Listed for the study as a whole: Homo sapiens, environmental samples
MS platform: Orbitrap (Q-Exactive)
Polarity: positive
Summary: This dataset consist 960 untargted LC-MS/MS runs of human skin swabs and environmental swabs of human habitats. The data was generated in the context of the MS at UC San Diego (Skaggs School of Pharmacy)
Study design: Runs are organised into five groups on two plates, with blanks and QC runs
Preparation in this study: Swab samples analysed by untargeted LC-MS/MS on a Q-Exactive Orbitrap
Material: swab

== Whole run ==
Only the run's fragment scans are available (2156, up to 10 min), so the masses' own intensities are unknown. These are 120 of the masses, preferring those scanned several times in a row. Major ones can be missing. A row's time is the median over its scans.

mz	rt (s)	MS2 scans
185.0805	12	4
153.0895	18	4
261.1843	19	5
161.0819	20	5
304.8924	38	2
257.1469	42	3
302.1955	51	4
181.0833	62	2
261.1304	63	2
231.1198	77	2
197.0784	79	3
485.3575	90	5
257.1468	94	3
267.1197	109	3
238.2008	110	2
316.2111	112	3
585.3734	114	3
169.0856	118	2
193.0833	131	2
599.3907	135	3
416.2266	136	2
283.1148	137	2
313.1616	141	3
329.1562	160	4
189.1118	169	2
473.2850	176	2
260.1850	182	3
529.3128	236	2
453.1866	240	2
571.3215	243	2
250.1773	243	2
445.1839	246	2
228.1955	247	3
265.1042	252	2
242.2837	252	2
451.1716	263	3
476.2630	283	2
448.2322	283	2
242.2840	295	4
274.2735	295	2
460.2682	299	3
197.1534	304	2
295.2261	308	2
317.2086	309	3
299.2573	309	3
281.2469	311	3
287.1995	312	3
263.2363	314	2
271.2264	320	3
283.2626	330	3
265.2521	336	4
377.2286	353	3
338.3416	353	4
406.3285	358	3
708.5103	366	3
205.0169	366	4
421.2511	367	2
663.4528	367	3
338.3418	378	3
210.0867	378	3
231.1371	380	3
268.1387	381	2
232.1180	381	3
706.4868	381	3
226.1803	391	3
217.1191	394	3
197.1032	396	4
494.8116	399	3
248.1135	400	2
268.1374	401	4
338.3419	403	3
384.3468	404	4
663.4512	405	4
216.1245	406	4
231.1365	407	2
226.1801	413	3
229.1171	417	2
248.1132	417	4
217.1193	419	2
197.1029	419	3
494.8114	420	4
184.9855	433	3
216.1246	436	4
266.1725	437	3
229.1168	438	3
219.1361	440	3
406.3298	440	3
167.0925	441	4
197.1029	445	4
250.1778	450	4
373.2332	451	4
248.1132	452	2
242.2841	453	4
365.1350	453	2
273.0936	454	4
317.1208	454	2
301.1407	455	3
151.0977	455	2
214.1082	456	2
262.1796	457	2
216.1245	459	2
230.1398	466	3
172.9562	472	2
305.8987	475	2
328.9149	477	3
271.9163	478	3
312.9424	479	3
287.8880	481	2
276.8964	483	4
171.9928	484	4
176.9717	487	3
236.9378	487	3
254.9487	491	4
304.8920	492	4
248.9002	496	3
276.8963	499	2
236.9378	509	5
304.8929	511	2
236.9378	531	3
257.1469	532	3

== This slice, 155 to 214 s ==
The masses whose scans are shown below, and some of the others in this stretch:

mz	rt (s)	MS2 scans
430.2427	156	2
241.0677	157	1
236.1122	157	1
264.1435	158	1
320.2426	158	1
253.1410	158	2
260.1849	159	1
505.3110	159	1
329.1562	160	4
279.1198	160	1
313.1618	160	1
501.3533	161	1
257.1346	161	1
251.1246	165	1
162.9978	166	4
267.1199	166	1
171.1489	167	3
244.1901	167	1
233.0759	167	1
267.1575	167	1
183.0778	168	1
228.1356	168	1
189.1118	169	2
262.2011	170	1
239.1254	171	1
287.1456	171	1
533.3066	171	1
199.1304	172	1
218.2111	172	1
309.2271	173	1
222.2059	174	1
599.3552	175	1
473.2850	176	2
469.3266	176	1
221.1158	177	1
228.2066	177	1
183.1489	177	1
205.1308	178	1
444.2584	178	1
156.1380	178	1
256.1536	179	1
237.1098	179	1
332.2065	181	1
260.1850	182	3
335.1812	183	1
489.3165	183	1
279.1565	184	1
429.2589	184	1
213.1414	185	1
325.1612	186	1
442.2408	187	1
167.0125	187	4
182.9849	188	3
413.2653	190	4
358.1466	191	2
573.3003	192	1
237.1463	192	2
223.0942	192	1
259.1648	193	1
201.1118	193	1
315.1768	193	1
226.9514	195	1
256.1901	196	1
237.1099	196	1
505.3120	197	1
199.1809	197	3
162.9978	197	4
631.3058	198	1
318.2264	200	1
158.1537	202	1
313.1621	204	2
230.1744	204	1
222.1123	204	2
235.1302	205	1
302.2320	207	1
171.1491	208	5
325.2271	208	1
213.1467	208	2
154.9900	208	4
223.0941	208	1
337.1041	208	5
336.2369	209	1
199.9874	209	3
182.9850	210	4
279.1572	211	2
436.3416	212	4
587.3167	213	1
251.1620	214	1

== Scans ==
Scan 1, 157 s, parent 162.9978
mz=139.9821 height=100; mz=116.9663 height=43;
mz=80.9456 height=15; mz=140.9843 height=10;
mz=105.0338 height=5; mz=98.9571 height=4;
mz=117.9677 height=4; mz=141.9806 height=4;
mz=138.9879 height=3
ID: Reads as inorganic or metal-containing ion.

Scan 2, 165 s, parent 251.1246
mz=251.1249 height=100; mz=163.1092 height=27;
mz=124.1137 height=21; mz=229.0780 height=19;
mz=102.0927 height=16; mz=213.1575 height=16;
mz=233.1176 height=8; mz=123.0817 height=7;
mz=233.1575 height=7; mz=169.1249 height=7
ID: Best ion formula, uncertain: C12H20NaO4+. This spectrum alone may not be enough to confirm it.

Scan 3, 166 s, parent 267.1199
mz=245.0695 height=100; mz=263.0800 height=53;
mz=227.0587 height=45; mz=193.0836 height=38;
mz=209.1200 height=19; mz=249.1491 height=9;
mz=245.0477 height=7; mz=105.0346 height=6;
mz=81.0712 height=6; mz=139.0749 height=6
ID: Best ion formula, uncertain: C12H20NaO5+. This scan alone may not settle the call. Much of the strong signal is not assigned to this ion.

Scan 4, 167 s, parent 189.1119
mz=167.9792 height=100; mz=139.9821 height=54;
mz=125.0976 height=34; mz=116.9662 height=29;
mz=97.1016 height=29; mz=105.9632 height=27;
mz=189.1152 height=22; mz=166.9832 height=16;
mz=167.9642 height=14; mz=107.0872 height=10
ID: Best ion formula, uncertain: C9H17O4+. Much of the strong signal is not assigned to this ion.

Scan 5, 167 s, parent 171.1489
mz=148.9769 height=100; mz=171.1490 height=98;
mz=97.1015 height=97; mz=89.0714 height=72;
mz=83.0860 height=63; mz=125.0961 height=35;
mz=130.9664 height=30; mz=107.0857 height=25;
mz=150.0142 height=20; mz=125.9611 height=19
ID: Best ion formula, uncertain: C9H19N2O+.
Assigned peaks: 83.0860: C6H11+ (C3H8N2O lost) | 89.0714: C3H9N2O+ (C6H10 lost) | 97.1015: C7H13+ (C2H6N2O lost) | 107.0857: C8H11+ | 125.0961: C8H13O+ (CH6N2 lost) | 171.1490: C9H19N2O+ (precursor)
Ranked candidates for C9H18N2O [M+H]+: 1-Cyclohexyl-3-ethylurea, CCNC(=O)NC1CCCCC1 (0.23) | something else (0.77)

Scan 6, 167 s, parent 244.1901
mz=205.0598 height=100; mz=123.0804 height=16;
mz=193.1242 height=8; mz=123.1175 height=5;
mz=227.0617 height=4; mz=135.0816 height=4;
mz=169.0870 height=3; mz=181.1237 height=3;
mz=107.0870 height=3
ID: Best ion formula, uncertain: C13H26NO3+. Much of the strong signal is not assigned to this ion.

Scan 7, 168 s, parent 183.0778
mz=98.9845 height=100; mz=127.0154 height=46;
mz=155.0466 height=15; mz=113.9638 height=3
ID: Likely Triethyl phosphate, CCOP(=O)(OCC)OCC or a close isomer (C6H15O4P, [M+H]+).
Assigned peaks: 98.9845: H4O4P+ (C6H12 lost) | 127.0154: C2H8O4P+ (C4H8 lost) | 155.0466: C4H12O4P+ (C2H4 lost)
Ranked candidates for C6H15O4P [M+H]+: Triethyl phosphate, CCOP(=O)(OCC)OCC (0.49) | something else (0.51)

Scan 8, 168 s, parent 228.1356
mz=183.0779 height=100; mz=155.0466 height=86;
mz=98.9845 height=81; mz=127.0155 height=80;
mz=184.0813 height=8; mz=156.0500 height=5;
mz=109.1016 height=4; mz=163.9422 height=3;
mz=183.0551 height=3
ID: Likely formula C8H19O4P ([M+NH4]+, ion C8H23NO4P+).
Assigned peaks: 98.9845: H4O4P+ | 109.1016: C8H13+ | 127.0155: C2H8O4P+ | 155.0466: C4H12O4P+ (C4H11N lost) | 183.0779: C6H16O4P+ (C2H7N lost)
Ranked candidates for C8H19O4P [M+NH4]+: butyl diethyl phosphate, CCCCOP(=O)(OCC)OCC (0.40) | diethyl 2-methylpropyl phosphate, CCOP(=O)(OCC)OCC(C)C (0.03) | something else (0.57)

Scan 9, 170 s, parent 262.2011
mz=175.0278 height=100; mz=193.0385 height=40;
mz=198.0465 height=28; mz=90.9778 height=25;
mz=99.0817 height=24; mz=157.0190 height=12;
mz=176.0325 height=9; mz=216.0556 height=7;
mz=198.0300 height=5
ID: Best ion formula, uncertain: C13H28NO4+. This ion alone may not settle the call. Much of the strong signal is not assigned to this ion.

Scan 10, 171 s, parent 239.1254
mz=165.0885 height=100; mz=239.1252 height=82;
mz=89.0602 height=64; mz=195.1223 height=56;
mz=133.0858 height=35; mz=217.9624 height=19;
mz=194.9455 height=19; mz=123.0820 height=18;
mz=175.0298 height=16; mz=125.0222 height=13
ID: Best ion formula, uncertain: C11H20NaO4+.
Assigned peaks: 89.0602: C4H9O2+ | 133.0858: C6H13O3+ | 165.0885: C8H14NaO2+ (C3H6O2 lost) | 239.1252: C11H20NaO4+ (precursor)

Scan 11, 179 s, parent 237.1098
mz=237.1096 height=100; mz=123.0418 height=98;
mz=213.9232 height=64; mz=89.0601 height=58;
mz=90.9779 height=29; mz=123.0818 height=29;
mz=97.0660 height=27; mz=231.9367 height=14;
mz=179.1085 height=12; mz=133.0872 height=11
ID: The ion is C11H18NaO4+. May be an in-source fragment.
Assigned peaks: 89.0601: C4H9O2+ | 97.0660: C6H9O+ | 123.0418: C5H8NaO2+ | 133.0872: C6H13O3+ | 237.1096: C11H18NaO4+ (precursor)

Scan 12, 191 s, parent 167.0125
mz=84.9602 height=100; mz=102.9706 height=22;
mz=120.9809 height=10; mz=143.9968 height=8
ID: Reads as inorganic or metal-containing ion.

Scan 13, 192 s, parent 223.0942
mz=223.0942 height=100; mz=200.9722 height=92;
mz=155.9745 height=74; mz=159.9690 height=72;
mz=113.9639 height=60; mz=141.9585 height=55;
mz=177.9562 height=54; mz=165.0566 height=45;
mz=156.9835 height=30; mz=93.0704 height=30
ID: Best ion formula, uncertain: C10H16NaO4+. This scan alone may not settle the call. Much of the strong signal is not assigned to this ion.

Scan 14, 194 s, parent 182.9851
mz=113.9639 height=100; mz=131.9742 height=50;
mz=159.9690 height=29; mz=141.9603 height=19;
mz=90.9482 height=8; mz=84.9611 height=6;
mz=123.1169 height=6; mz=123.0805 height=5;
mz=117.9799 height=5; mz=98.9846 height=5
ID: Reads as inorganic or metal-containing ion.

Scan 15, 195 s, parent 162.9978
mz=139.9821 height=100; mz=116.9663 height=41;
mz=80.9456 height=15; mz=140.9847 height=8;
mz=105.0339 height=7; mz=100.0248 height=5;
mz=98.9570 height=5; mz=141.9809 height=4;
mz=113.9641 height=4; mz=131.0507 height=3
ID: Reads as inorganic or metal-containing ion.

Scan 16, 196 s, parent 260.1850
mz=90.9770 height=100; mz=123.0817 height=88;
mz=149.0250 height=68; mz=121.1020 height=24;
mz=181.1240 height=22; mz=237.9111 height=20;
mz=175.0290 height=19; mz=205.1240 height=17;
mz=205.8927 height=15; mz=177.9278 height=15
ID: Best ion formula, uncertain: C13H26NO4+. Much of the strong signal is not assigned to this ion.

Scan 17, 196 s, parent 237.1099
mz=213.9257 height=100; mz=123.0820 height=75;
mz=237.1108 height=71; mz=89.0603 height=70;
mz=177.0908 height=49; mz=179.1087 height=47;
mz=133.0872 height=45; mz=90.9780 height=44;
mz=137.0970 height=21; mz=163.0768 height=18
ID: Best ion formula, uncertain: C11H18NaO4+. This ion alone may not settle the call.

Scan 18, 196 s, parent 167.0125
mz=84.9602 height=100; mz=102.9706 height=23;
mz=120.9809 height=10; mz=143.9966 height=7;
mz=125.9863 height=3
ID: Reads as inorganic or metal-containing ion.

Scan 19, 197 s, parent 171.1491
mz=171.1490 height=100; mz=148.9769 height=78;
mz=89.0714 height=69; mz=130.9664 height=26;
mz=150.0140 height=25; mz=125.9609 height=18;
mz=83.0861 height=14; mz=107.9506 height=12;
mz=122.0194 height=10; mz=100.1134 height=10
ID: Best ion formula, uncertain: C9H19N2O+.

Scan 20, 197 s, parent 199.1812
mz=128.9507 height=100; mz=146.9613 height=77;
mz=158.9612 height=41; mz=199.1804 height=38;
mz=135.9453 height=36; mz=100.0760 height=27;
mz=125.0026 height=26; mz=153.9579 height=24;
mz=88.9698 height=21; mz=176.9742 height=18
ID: Fragments with one fitting formula: 100.0760 C5H10NO+.

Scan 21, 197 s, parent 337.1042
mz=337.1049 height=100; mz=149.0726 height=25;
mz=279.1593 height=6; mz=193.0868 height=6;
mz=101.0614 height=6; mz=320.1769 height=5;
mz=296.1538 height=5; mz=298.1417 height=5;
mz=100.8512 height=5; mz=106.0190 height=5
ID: The ion is C18H18NaO5+. This ion alone may not settle the call.

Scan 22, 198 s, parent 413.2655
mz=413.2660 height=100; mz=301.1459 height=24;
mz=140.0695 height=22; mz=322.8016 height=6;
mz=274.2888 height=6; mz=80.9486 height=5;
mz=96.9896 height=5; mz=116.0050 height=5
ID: The ion is C24H38NaO4+. This scan alone may not settle the call.

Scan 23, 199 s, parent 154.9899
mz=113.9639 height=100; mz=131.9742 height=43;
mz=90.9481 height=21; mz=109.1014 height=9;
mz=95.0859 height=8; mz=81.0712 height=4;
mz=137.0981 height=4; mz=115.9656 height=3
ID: Likely iron adduct ion: FeC4H7N2O+.

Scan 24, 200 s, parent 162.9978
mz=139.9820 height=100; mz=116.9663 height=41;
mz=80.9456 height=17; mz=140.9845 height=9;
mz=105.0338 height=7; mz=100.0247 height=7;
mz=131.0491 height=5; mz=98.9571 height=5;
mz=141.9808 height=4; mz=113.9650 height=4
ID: Reads as inorganic or metal-containing ion.

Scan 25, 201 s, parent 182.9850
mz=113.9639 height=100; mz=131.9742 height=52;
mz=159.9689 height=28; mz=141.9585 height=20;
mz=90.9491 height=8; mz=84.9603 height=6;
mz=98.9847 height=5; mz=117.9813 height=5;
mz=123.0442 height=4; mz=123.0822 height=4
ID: Reads as inorganic or metal-containing ion.

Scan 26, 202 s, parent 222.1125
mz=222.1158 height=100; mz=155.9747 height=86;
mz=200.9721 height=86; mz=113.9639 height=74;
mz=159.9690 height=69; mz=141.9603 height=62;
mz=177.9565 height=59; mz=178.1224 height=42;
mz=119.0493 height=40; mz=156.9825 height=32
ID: Neutral losses: CO2 to 178.1224.

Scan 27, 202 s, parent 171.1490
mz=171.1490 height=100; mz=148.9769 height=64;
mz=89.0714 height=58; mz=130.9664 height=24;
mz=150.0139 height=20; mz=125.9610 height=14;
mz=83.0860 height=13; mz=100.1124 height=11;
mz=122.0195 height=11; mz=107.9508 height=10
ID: Best ion formula, uncertain: C9H19N2O+.

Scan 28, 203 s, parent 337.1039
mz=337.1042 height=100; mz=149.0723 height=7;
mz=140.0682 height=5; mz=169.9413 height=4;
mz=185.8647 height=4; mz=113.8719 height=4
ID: Best ion formula, uncertain: C18H18NaO5+. This scan alone may not settle the call.

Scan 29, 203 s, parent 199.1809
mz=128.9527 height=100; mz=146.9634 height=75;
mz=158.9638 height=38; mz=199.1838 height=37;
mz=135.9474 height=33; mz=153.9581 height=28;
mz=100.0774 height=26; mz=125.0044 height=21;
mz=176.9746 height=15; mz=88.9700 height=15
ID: Best ion formula, uncertain: C11H23N2O+. This spectrum alone may not be enough to confirm it. Much of the strong signal is not assigned to this ion.

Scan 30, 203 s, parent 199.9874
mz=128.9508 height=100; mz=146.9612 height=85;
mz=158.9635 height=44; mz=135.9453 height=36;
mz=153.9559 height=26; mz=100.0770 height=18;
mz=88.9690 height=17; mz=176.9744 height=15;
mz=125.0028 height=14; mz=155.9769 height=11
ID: Reads as inorganic or metal-containing ion.

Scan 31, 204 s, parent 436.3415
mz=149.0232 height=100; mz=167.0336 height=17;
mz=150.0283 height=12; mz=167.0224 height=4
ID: Likely formula C26H42O4 ([M+NH4]+, ion C26H46NO4+). Likely class: Benzene and substituted derivatives.
Assigned peaks: 149.0232: C8H5O3+ | 167.0336: C8H7O4+
Ranked candidates for C26H42O4 [M+NH4]+: Dinonyl phthalate, CCCCCCCCCOC(=O)c1ccccc1C(=O)OCCCCCCCCC (0.10) | dinonan-2-yl benzene-1,3-dicarboxylate, CCCCCCCC(C)OC(=O)c1cccc(C(=O)OC(C)CCCCCCC)c1 (0.03) | Di(2,6-dimethyl-4-heptyl) phthalate, CC(C)CC(CC(C)C)OC(=O)c1ccccc1C(=O)OC(CC(C)C)CC(C)C (0.03) | something else (0.84)

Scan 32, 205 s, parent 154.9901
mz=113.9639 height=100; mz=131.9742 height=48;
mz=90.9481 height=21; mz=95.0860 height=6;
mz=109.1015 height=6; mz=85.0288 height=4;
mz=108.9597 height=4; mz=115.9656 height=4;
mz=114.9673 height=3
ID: Likely iron adduct ion: FeC4H7N2O+.

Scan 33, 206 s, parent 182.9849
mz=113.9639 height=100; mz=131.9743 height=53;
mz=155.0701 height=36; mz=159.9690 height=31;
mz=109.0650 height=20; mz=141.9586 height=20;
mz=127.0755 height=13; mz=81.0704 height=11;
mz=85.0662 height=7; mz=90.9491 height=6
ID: Likely iron adduct ion: FeC5H7N2O2+. This scan alone may not settle the call.

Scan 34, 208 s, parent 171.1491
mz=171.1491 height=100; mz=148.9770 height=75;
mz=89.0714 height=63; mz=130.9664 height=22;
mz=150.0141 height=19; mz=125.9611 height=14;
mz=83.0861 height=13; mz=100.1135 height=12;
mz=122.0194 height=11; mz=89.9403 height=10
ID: Best ion formula, uncertain: C9H19N2O+.

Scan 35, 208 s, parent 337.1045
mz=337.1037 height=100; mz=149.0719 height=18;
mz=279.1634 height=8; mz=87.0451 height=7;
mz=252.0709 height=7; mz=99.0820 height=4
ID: Best ion formula, uncertain: C18H18NaO5+. This ion alone may not settle the call.

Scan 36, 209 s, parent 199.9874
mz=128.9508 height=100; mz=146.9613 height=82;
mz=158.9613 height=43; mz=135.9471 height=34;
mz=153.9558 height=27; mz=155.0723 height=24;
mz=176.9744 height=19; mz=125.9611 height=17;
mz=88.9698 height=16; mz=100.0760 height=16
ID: Reads as inorganic or metal-containing ion.

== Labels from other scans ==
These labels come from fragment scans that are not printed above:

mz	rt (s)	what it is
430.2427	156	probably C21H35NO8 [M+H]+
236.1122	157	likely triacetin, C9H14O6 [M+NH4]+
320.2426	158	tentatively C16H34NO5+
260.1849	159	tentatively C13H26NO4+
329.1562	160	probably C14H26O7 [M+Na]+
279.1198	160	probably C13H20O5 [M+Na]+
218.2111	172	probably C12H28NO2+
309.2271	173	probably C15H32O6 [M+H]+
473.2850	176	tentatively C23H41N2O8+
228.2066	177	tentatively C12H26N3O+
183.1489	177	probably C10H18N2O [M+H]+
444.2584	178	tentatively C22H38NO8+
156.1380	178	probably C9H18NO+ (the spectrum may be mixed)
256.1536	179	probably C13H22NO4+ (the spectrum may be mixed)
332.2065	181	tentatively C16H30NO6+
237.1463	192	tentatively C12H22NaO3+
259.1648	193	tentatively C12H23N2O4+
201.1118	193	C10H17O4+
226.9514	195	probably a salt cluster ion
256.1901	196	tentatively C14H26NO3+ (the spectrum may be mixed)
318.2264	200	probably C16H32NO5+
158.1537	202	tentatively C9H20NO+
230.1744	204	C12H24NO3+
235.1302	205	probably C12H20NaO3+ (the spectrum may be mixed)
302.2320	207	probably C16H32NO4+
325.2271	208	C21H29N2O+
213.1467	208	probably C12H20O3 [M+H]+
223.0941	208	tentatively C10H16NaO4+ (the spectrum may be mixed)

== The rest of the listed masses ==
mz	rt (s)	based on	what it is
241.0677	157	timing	probably [M+Na]+ of the molecule that gives 236.1122 (likely triacetin)
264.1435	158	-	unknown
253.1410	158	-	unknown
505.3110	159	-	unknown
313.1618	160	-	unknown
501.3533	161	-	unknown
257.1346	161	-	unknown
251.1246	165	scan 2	tentatively C12H20NaO4+
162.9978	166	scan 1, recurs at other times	probably an inorganic or metal-containing ion (perhaps background, or a peak's tail)
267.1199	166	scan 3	tentatively C12H20NaO5+ (the spectrum may be mixed)
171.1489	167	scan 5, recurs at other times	tentatively C9H19N2O+ (perhaps background, or a peak's tail)
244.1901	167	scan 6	tentatively C13H26NO3+ (the spectrum may be mixed)
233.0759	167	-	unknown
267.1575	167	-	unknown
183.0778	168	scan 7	likely Triethyl phosphate or an isomer, C6H15O4P [M+H]+, usually a lab contaminant
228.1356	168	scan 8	probably C8H19O4P [M+NH4]+
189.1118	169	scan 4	tentatively C9H17O4+ (the spectrum may be mixed)
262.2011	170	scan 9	tentatively C13H28NO4+ (the spectrum may be mixed)
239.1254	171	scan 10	tentatively C11H20NaO4+
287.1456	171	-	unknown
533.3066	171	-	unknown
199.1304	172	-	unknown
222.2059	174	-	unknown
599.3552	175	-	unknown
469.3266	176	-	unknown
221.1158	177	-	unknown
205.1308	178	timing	probably [M+Na]+ of the molecule that gives 183.1489 (C10H18N2O)
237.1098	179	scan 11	probably C11H18NaO4+
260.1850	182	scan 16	tentatively C13H26NO4+ (the spectrum may be mixed)
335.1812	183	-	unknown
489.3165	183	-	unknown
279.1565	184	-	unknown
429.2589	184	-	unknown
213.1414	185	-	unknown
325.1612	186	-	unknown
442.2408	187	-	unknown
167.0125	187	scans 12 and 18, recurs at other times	probably an inorganic or metal-containing ion (perhaps background, or a peak's tail)
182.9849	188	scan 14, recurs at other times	probably an inorganic or metal-containing ion (perhaps background, or a peak's tail)
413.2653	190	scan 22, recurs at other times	probably C24H38NaO4+ (perhaps background, or a peak's tail)
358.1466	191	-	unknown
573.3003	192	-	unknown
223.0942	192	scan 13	tentatively C10H16NaO4+ (the spectrum may be mixed)
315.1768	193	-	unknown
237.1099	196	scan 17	tentatively C11H18NaO4+
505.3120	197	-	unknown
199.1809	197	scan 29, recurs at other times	tentatively C11H23N2O+ (the spectrum may be mixed) (perhaps background, or a peak's tail)
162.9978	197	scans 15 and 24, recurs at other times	probably an inorganic or metal-containing ion (perhaps background, or a peak's tail)
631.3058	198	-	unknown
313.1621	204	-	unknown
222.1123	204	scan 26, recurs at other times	unknown (perhaps background, or a peak's tail)
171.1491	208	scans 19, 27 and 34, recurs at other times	tentatively C9H19N2O+ (perhaps background, or a peak's tail)
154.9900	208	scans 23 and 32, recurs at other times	probably an iron adduct ion (perhaps background, or a peak's tail)
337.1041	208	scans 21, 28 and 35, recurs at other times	probably C18H18NaO5+ (perhaps background, or a peak's tail)
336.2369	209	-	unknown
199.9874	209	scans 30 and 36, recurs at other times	probably an inorganic or metal-containing ion (perhaps background, or a peak's tail)
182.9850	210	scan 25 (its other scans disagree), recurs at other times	probably an inorganic or metal-containing ion (perhaps background, or a peak's tail)
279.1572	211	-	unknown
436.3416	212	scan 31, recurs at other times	probably C26H42O4 [M+NH4]+ (perhaps background, or a peak's tail)
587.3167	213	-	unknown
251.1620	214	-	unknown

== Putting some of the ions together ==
- At 157 s, 2 masses probably come from one molecule, likely triacetin (C9H14O6): 236.1122 [M+NH4]+ and 241.0677 [M+Na]+.
- At 177 s, 2 masses probably come from one molecule, C10H18N2O: 183.1489 [M+H]+ and 205.1308 [M+Na]+.